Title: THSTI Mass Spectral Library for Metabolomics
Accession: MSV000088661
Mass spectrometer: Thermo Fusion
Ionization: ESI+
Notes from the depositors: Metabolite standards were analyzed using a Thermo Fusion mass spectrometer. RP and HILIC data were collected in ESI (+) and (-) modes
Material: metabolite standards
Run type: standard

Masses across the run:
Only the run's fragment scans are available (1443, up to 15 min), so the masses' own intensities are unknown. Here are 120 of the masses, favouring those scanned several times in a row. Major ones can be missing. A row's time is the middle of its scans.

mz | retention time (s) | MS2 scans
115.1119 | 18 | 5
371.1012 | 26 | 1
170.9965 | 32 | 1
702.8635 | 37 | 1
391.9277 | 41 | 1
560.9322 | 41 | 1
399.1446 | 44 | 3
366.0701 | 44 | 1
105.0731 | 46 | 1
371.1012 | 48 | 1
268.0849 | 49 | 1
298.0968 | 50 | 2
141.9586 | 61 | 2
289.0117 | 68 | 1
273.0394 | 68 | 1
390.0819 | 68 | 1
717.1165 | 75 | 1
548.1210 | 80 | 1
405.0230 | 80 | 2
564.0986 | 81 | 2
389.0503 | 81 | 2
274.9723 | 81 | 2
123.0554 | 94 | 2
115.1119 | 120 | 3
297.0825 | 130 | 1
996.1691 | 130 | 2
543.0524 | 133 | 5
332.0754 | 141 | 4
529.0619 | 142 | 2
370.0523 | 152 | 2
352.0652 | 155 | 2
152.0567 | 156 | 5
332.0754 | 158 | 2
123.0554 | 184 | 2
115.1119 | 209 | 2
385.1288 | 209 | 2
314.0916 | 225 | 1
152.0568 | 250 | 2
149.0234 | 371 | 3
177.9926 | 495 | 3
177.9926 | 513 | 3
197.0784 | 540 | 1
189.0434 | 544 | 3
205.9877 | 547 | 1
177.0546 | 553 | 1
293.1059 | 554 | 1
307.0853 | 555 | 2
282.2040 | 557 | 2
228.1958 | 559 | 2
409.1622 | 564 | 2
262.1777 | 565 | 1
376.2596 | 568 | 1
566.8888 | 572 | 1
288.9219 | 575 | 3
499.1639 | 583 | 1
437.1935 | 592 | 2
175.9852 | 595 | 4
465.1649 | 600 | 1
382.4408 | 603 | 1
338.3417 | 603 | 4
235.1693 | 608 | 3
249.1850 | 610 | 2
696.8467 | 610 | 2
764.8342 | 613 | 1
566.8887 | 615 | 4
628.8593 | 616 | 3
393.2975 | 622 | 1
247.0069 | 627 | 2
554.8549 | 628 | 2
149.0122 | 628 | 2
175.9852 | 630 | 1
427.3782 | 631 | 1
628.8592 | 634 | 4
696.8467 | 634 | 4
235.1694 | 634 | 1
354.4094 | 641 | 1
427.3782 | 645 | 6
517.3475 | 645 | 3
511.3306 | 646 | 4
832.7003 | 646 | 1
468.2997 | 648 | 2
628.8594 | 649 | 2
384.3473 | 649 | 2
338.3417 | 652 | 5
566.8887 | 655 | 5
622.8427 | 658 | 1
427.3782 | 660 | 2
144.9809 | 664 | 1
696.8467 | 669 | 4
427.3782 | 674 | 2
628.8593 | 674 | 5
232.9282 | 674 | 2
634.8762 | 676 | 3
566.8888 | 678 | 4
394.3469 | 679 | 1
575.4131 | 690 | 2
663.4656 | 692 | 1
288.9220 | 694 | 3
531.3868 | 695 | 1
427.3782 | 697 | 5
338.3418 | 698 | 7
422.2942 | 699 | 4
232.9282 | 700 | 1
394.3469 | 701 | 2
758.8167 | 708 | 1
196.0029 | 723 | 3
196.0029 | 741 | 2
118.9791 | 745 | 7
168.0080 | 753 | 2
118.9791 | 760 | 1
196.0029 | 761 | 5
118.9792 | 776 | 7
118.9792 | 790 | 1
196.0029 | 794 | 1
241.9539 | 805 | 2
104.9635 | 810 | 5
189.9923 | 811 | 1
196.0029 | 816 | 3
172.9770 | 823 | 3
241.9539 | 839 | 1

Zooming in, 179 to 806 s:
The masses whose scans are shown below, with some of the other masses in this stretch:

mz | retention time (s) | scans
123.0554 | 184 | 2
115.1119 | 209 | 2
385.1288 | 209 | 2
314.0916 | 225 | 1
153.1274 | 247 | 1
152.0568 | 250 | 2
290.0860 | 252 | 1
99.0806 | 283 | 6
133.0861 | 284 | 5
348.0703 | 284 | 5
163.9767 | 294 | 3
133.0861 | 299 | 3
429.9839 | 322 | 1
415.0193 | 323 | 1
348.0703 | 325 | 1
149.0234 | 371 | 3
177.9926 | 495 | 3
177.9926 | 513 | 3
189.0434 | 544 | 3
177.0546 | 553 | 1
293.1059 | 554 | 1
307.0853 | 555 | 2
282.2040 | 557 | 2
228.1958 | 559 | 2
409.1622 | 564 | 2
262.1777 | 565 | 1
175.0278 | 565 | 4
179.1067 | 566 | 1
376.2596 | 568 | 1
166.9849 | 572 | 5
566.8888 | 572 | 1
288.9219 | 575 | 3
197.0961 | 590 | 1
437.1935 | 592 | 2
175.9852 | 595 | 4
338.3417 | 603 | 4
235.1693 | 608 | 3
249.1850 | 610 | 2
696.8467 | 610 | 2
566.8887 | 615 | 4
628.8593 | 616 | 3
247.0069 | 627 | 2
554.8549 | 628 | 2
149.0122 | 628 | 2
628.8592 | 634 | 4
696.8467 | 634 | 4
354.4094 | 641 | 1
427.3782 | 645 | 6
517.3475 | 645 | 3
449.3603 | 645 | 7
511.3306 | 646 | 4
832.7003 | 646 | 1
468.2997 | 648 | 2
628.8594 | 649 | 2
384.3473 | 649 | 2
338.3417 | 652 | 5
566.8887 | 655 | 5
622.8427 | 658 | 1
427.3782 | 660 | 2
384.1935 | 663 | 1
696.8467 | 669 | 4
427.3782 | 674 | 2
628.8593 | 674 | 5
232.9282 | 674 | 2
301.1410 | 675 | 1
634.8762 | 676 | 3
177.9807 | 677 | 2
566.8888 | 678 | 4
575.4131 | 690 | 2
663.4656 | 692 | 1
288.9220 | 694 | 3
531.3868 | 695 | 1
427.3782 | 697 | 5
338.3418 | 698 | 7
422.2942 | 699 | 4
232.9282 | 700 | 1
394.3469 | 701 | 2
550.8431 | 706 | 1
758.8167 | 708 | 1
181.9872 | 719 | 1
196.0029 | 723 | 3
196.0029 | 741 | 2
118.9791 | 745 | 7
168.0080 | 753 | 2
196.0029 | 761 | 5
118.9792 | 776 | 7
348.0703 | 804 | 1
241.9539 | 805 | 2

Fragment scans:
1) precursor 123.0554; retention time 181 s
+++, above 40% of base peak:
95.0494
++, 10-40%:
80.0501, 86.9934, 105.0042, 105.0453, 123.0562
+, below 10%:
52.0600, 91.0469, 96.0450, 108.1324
Ion formula C6H7N2O+; adduct and structure open.

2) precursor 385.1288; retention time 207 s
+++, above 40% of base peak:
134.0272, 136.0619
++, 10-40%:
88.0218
Best structure, with high confidence: S-adenosylhomocysteine, Nc1ncnc2c1ncn2C1OC(CSCCC(N)C(=O)O)C(O)C1O (C14H20N6O5S, [M+H]+). Estimated probability 0.91. Likely class: 5'-deoxyribonucleosides.
Candidates for C14H20N6O5S [M+H]+, with the chance of each:
  S-adenosylhomocysteine, Nc1ncnc2c1ncn2C1OC(CSCCC(N)C(=O)O)C(O)C1O (0.91)
  other (0.09)
Peak assignments:
  88.0218 = C3H6NS+
  134.0272 = C4H8NO2S+
  136.0619 = C5H6N5+ protonated adenine

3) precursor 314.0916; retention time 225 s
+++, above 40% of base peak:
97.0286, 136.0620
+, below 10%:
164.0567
[M+H]+ of 5'-Deoxy-5'-(methylsulfinyl)adenosine (C11H15N5O4S); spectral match. CS(=O)CC1OC(n2cnc3c(N)ncnc32)C(O)C1O. (Nucleosides, nucleotides, and analogues > 5'-deoxyribonucleosides).
Peak assignments:
  97.0286 = C5H5O2+
  136.0620 = C5H6N5+ protonated adenine
  164.0567 = C6H6N5O+

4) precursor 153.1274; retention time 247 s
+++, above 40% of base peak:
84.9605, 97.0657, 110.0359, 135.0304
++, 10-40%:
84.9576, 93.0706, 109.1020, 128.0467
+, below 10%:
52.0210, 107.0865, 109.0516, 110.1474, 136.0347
Tentative composition C10H17O+.

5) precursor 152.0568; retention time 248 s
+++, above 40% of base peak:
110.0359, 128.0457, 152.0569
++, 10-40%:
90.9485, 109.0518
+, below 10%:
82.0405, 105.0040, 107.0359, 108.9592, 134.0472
Ion formula C5H6N5O+; adduct and structure open. This scan alone may not settle the call. Estimated probability 0.96.
Peak assignments:
  107.0359 = C4H3N4+
  109.0518 = C4H5N4+
  110.0359 = C4H4N3O+
  152.0569 = C5H6N5O+ (precursor)

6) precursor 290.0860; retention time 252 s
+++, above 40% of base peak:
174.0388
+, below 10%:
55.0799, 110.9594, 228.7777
Tentative composition C10H13N5NaO4+. Estimated probability 0.54.
Candidates for C10H13N5O4 [M+Na]+, with the chance of each:
  2'-Deoxyguanosine, N=c1nc(O)c2ncn(C3CC(O)C(CO)O3)c2[nH]1 (0.42)
  other (0.58)
Peak assignments:
  174.0388 = C5H5N5NaO+

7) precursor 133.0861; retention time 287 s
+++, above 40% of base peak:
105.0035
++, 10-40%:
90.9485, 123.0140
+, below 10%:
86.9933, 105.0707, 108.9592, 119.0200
Tentative composition C6H13O3+. Some main peaks are unassigned, so the spectrum may be mixed.

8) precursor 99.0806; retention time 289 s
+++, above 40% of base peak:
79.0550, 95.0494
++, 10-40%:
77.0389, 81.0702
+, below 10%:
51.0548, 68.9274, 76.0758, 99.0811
Likely formula C6H10O ([M+H]+, ion C6H11O+).

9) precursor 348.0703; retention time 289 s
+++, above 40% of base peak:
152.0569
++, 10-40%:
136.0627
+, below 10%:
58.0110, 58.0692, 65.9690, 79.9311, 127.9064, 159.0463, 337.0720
Likely formula C10H14N5O7P ([M+H]+, ion C10H15N5O7P+). Estimated probability 0.74.
Peak assignments:
  152.0569 = C5H6N5O+

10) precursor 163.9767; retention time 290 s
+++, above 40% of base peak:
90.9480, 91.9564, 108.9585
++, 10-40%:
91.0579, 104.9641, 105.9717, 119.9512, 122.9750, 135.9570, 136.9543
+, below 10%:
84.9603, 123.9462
Reads as inorganic or metal-containing ion. Estimated probability 0.80.

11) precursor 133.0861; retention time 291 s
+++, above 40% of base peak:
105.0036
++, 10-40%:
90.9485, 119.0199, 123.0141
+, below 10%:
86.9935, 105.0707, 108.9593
Tentative composition C6H13O3+. Some main peaks are unassigned, so the spectrum may be mixed.

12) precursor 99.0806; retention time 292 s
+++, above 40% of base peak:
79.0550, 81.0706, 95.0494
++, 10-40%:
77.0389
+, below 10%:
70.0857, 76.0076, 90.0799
Likely formula C6H10O ([M+H]+, ion C6H11O+).

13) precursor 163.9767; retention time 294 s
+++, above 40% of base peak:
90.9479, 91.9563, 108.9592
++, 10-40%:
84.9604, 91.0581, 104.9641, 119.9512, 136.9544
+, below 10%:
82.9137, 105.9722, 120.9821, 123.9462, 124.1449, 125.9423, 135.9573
Reads as inorganic or metal-containing ion. Estimated probability 0.80.

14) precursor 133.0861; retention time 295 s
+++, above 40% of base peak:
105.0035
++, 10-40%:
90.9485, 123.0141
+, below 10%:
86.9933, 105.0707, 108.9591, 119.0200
Tentative composition C6H13O3+. Some main peaks are unassigned, so the spectrum may be mixed.

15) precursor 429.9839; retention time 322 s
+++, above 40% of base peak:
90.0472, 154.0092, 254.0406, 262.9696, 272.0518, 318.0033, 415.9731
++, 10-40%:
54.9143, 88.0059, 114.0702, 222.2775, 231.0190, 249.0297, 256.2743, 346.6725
Formula candidates: C13H10N3O10P2+ 0.10.

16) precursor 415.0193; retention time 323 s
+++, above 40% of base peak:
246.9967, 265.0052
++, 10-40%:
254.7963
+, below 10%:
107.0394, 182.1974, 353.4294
Formula candidates: C13H11N4O10S+ 0.10.

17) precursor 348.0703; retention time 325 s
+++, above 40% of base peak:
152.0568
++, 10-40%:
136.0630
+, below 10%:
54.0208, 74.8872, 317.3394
Likely formula C10H14N5O7P ([M+H]+, ion C10H15N5O7P+). Estimated probability 0.78.
Candidates for C10H14N5O7P [M+H]+, with the chance of each:
  2'-Deoxyguanosine 5'-monophosphate, Nc1nc(O)c2ncn(C3CC(O)C(COP(=O)(O)O)O3)c2n1 (0.18)
  2'-Adenylic acid, Nc1ncnc2c1ncn2C1OC(CO)C(O)C1OP(=O)(O)O (0.03)
  other (0.79)
Peak assignments:
  152.0568 = C5H6N5O+

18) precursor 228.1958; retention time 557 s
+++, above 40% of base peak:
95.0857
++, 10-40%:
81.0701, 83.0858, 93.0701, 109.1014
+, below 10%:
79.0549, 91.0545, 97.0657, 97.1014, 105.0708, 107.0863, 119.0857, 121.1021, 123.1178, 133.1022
Ion formula C13H26NO2+; adduct and structure open. Estimated probability 1.00.
Peak assignments:
  79.0549 = C6H7+
  81.0701 = C6H9+
  83.0858 = C6H11+
  91.0545 = C7H7+
  93.0701 = C7H9+
  95.0857 = C7H11+
  97.1014 = C7H13+
  105.0708 = C8H9+
  107.0863 = C8H11+
  109.1014 = C8H13+
  119.0857 = C9H11+
  123.1178 = C9H15+
  133.1022 = C10H13+

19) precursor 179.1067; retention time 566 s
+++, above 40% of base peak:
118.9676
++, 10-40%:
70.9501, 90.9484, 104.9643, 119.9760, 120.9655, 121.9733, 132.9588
Ion formula C11H15O2+; adduct and structure open. This scan alone may not settle the call. Some main peaks are unassigned, so the spectrum may be mixed.

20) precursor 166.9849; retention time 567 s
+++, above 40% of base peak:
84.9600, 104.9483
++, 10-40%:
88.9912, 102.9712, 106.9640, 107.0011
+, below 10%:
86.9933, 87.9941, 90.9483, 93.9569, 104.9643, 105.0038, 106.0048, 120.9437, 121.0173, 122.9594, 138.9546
Reads as inorganic or metal-containing ion. Estimated probability 0.80.

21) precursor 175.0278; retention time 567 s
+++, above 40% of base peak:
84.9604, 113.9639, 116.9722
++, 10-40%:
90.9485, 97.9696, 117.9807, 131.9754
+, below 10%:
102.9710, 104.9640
Reads as inorganic or metal-containing ion. Estimated probability 0.80.

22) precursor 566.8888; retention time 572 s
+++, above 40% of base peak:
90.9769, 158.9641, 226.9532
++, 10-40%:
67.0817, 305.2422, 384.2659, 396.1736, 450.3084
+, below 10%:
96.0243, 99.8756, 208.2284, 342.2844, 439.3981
Reads as salt cluster ion. Estimated probability 0.80.

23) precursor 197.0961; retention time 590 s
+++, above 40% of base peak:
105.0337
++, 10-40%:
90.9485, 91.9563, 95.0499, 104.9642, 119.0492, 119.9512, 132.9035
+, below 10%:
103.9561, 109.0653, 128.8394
Likely formula C14H12O ([M+H]+, ion C14H13O+). Estimated probability 0.99. Likely class: Benzene and substituted derivatives.
Candidates for C14H12O [M+H]+, with the chance of each:
  4-Methylbenzophenone, Cc1ccc(C(=O)c2ccccc2)cc1 (0.07)
  (3-methylphenyl)-phenylmethanone, Cc1cccc(C(=O)c2ccccc2)c1 (0.03)
  other (0.90)
Peak assignments:
  95.0499 = C6H7O+
  105.0337 = C7H5O+
  109.0653 = C7H9O+
  119.0492 = C8H7O+

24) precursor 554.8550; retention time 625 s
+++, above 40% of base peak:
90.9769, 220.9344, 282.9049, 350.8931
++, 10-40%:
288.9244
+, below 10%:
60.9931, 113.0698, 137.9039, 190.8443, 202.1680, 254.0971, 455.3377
Reads as inorganic or metal-containing ion. Estimated probability 0.80.

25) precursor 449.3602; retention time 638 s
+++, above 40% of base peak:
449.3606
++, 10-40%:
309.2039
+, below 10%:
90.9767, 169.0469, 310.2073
Likely formula C26H50O4 ([M+Na]+, ion C26H50NaO4+). Estimated probability 0.99. Likely class: Fatty Acyls.
Candidates for C26H50O4 [M+Na]+, with the chance of each:
  bis(8-methylnonyl) hexanedioate, CC(C)CCCCCCCOC(=O)CCCCC(=O)OCCCCCCCC(C)C (0.24)
  bis(2-propylheptyl) hexanedioate, CCCCCC(CCC)COC(=O)CCCCC(=O)OCC(CCC)CCCCC (0.13)
  bis(2-ethyloctyl) hexanedioate, CCCCCCC(CC)COC(=O)CCCCC(=O)OCC(CC)CCCCCC (0.05)
  bis(5-methyl-2-propan-2-ylhexyl) hexanedioate, CC(C)CCC(COC(=O)CCCCC(=O)OCC(CCC(C)C)C(C)C)C(C)C (0.04)
  other (0.54)
Peak assignments:
  169.0469 = C6H10NaO4+
  309.2039 = C16H30NaO4+
  449.3606 = C26H50NaO4+ (precursor)

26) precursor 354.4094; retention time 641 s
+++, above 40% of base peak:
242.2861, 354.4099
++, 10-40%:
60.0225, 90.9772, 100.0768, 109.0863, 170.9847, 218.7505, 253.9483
Tentative composition C24H52N+.

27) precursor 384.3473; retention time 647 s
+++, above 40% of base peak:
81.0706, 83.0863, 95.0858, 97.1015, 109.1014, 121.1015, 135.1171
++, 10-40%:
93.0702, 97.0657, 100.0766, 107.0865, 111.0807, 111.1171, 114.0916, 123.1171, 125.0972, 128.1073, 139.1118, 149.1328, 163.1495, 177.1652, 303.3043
Likely formula C23H45NO3 ([M+H]+, ion C23H46NO3+). Estimated probability 0.97. Likely class: Fatty Acyls.
Candidates for C23H45NO3 [M+H]+, with the chance of each:
  23-amino-23-oxotricosanoic acid, NC(=O)CCCCCCCCCCCCCCCCCCCCCC(=O)O (0.13)
  other (0.87)
Peak assignments:
  81.0706 = C6H9+
  83.0863 = C6H11+
  93.0702 = C7H9+
  95.0858 = C7H11+
  97.0657 = C6H9O+
  97.1015 = C7H13+
  100.0766 = C5H10NO+
  107.0865 = C8H11+
  109.1014 = C8H13+
  111.0807 = C7H11O+
  111.1171 = C8H15+
  114.0916 = C6H12NO+
  121.1015 = C9H13+
  123.1171 = C9H15+
  128.1073 = C7H14NO+
  135.1171 = C10H15+
  139.1118 = C9H15O+
  149.1328 = C11H17+
  303.3043 = C22H39+

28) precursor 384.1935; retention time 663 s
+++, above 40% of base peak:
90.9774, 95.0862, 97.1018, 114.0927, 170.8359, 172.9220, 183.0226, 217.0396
Tentative composition C19H31NO5P+.

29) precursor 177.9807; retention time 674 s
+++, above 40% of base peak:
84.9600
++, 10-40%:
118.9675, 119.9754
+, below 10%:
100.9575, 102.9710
Reads as inorganic or metal-containing ion. Estimated probability 0.80.

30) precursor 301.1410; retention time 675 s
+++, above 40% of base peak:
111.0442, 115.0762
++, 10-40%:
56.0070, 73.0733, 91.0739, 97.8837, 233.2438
Tentative composition C16H22NaO4+. Estimated probability 0.83.
Peak assignments:
  111.0442 = C6H7O2+
  115.0762 = C6H11O2+

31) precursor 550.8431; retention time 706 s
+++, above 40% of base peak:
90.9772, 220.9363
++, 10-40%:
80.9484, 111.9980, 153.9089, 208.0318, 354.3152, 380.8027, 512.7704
Reads as inorganic or metal-containing ion. Estimated probability 0.65.

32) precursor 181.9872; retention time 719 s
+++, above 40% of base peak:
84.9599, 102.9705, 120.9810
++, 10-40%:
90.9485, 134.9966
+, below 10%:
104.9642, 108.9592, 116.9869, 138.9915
Reads as inorganic or metal-containing ion. Estimated probability 0.80.

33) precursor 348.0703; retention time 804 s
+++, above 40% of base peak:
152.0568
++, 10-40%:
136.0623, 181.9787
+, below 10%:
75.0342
Likely formula C10H14N5O7P ([M+H]+, ion C10H15N5O7P+). Estimated probability 0.78.
Peak assignments:
  136.0623 = C5H6N5+
  152.0568 = C5H6N5O+

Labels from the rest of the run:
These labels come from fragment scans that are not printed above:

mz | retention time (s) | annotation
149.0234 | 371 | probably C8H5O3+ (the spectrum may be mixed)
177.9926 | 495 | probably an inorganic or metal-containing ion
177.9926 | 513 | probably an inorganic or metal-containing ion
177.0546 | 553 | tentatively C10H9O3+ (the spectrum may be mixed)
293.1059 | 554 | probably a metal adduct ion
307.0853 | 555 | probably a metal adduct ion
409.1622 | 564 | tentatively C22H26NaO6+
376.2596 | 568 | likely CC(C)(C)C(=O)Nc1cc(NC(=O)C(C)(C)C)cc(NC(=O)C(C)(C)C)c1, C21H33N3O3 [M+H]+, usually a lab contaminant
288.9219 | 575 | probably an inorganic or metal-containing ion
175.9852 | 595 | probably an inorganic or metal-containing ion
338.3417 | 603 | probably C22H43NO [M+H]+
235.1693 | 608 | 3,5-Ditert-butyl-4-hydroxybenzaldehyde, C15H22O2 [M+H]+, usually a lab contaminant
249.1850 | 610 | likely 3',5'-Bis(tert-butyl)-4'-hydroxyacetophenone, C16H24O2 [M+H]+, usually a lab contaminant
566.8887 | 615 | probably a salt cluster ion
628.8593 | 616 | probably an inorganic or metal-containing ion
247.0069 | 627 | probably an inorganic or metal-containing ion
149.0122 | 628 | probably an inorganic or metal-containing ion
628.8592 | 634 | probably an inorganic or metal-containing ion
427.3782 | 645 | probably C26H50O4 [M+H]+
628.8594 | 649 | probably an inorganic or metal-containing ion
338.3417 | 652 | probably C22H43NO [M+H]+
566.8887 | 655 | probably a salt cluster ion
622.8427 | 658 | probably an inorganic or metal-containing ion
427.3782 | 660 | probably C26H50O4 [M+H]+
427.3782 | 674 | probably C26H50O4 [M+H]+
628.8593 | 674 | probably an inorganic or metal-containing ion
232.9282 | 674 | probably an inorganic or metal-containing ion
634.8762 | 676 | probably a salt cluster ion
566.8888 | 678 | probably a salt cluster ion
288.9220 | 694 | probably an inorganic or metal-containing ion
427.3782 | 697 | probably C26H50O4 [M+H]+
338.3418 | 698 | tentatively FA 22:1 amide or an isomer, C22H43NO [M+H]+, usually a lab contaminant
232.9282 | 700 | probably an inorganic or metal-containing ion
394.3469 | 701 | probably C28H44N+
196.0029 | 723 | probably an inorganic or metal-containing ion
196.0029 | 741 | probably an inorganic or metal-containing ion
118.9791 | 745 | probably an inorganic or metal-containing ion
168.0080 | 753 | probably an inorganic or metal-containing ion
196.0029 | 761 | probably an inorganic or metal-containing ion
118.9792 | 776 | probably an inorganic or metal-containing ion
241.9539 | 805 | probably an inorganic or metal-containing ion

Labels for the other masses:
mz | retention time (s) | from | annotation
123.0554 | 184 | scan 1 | probably C6H7N2O+
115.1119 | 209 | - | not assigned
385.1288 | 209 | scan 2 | S-adenosylhomocysteine, C14H20N6O5S [M+H]+
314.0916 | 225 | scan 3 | putatively 5'-Deoxy-5'-(methylsulfinyl)adenosine, C11H15N5O4S [M+H]+
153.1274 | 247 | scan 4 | tentatively C10H17O+
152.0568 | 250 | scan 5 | probably C5H6N5O+
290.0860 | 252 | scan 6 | tentatively C10H13N5NaO4+
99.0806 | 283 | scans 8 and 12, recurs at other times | probably C6H10O [M+H]+ (perhaps background, or a peak's tail)
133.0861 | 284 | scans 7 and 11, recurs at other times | tentatively C6H13O3+ (the spectrum may be mixed) (perhaps background, or a peak's tail)
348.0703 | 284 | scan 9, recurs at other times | probably C10H14N5O7P [M+H]+ (perhaps background, or a peak's tail)
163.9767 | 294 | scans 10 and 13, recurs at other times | probably an inorganic or metal-containing ion (perhaps background, or a peak's tail)
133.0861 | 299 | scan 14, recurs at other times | tentatively C6H13O3+ (the spectrum may be mixed) (perhaps background, or a peak's tail)
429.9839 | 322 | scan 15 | not assigned
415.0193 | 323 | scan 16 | not assigned
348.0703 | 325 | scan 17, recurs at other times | probably C10H14N5O7P [M+H]+ (perhaps background, or a peak's tail)
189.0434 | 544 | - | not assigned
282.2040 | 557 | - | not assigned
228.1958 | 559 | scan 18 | C13H26NO2+
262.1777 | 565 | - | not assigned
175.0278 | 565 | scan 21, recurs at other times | probably an inorganic or metal-containing ion (perhaps background, or a peak's tail)
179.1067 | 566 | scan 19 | probably C11H15O2+ (the spectrum may be mixed)
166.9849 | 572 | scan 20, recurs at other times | probably an inorganic or metal-containing ion (perhaps background, or a peak's tail)
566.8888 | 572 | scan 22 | probably a salt cluster ion
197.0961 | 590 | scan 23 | probably C14H12O [M+H]+
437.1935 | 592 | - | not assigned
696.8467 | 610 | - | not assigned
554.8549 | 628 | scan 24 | probably an inorganic or metal-containing ion
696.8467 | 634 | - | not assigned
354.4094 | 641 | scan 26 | tentatively C24H52N+
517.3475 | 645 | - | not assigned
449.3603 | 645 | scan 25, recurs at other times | probably C26H50O4 [M+Na]+ (perhaps background, or a peak's tail)
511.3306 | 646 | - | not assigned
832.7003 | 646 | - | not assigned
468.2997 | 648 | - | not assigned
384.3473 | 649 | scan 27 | probably C23H45NO3 [M+H]+
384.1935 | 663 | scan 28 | tentatively C19H31NO5P+
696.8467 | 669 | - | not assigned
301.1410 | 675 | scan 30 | tentatively C16H22NaO4+
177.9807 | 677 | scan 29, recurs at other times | probably an inorganic or metal-containing ion (perhaps background, or a peak's tail)
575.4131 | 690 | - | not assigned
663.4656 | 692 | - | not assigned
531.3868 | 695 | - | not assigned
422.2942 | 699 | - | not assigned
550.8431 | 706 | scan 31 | probably an inorganic or metal-containing ion
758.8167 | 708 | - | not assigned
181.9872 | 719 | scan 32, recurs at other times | probably an inorganic or metal-containing ion (perhaps background, or a peak's tail)
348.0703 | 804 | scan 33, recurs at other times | probably C10H14N5O7P [M+H]+ (perhaps background, or a peak's tail)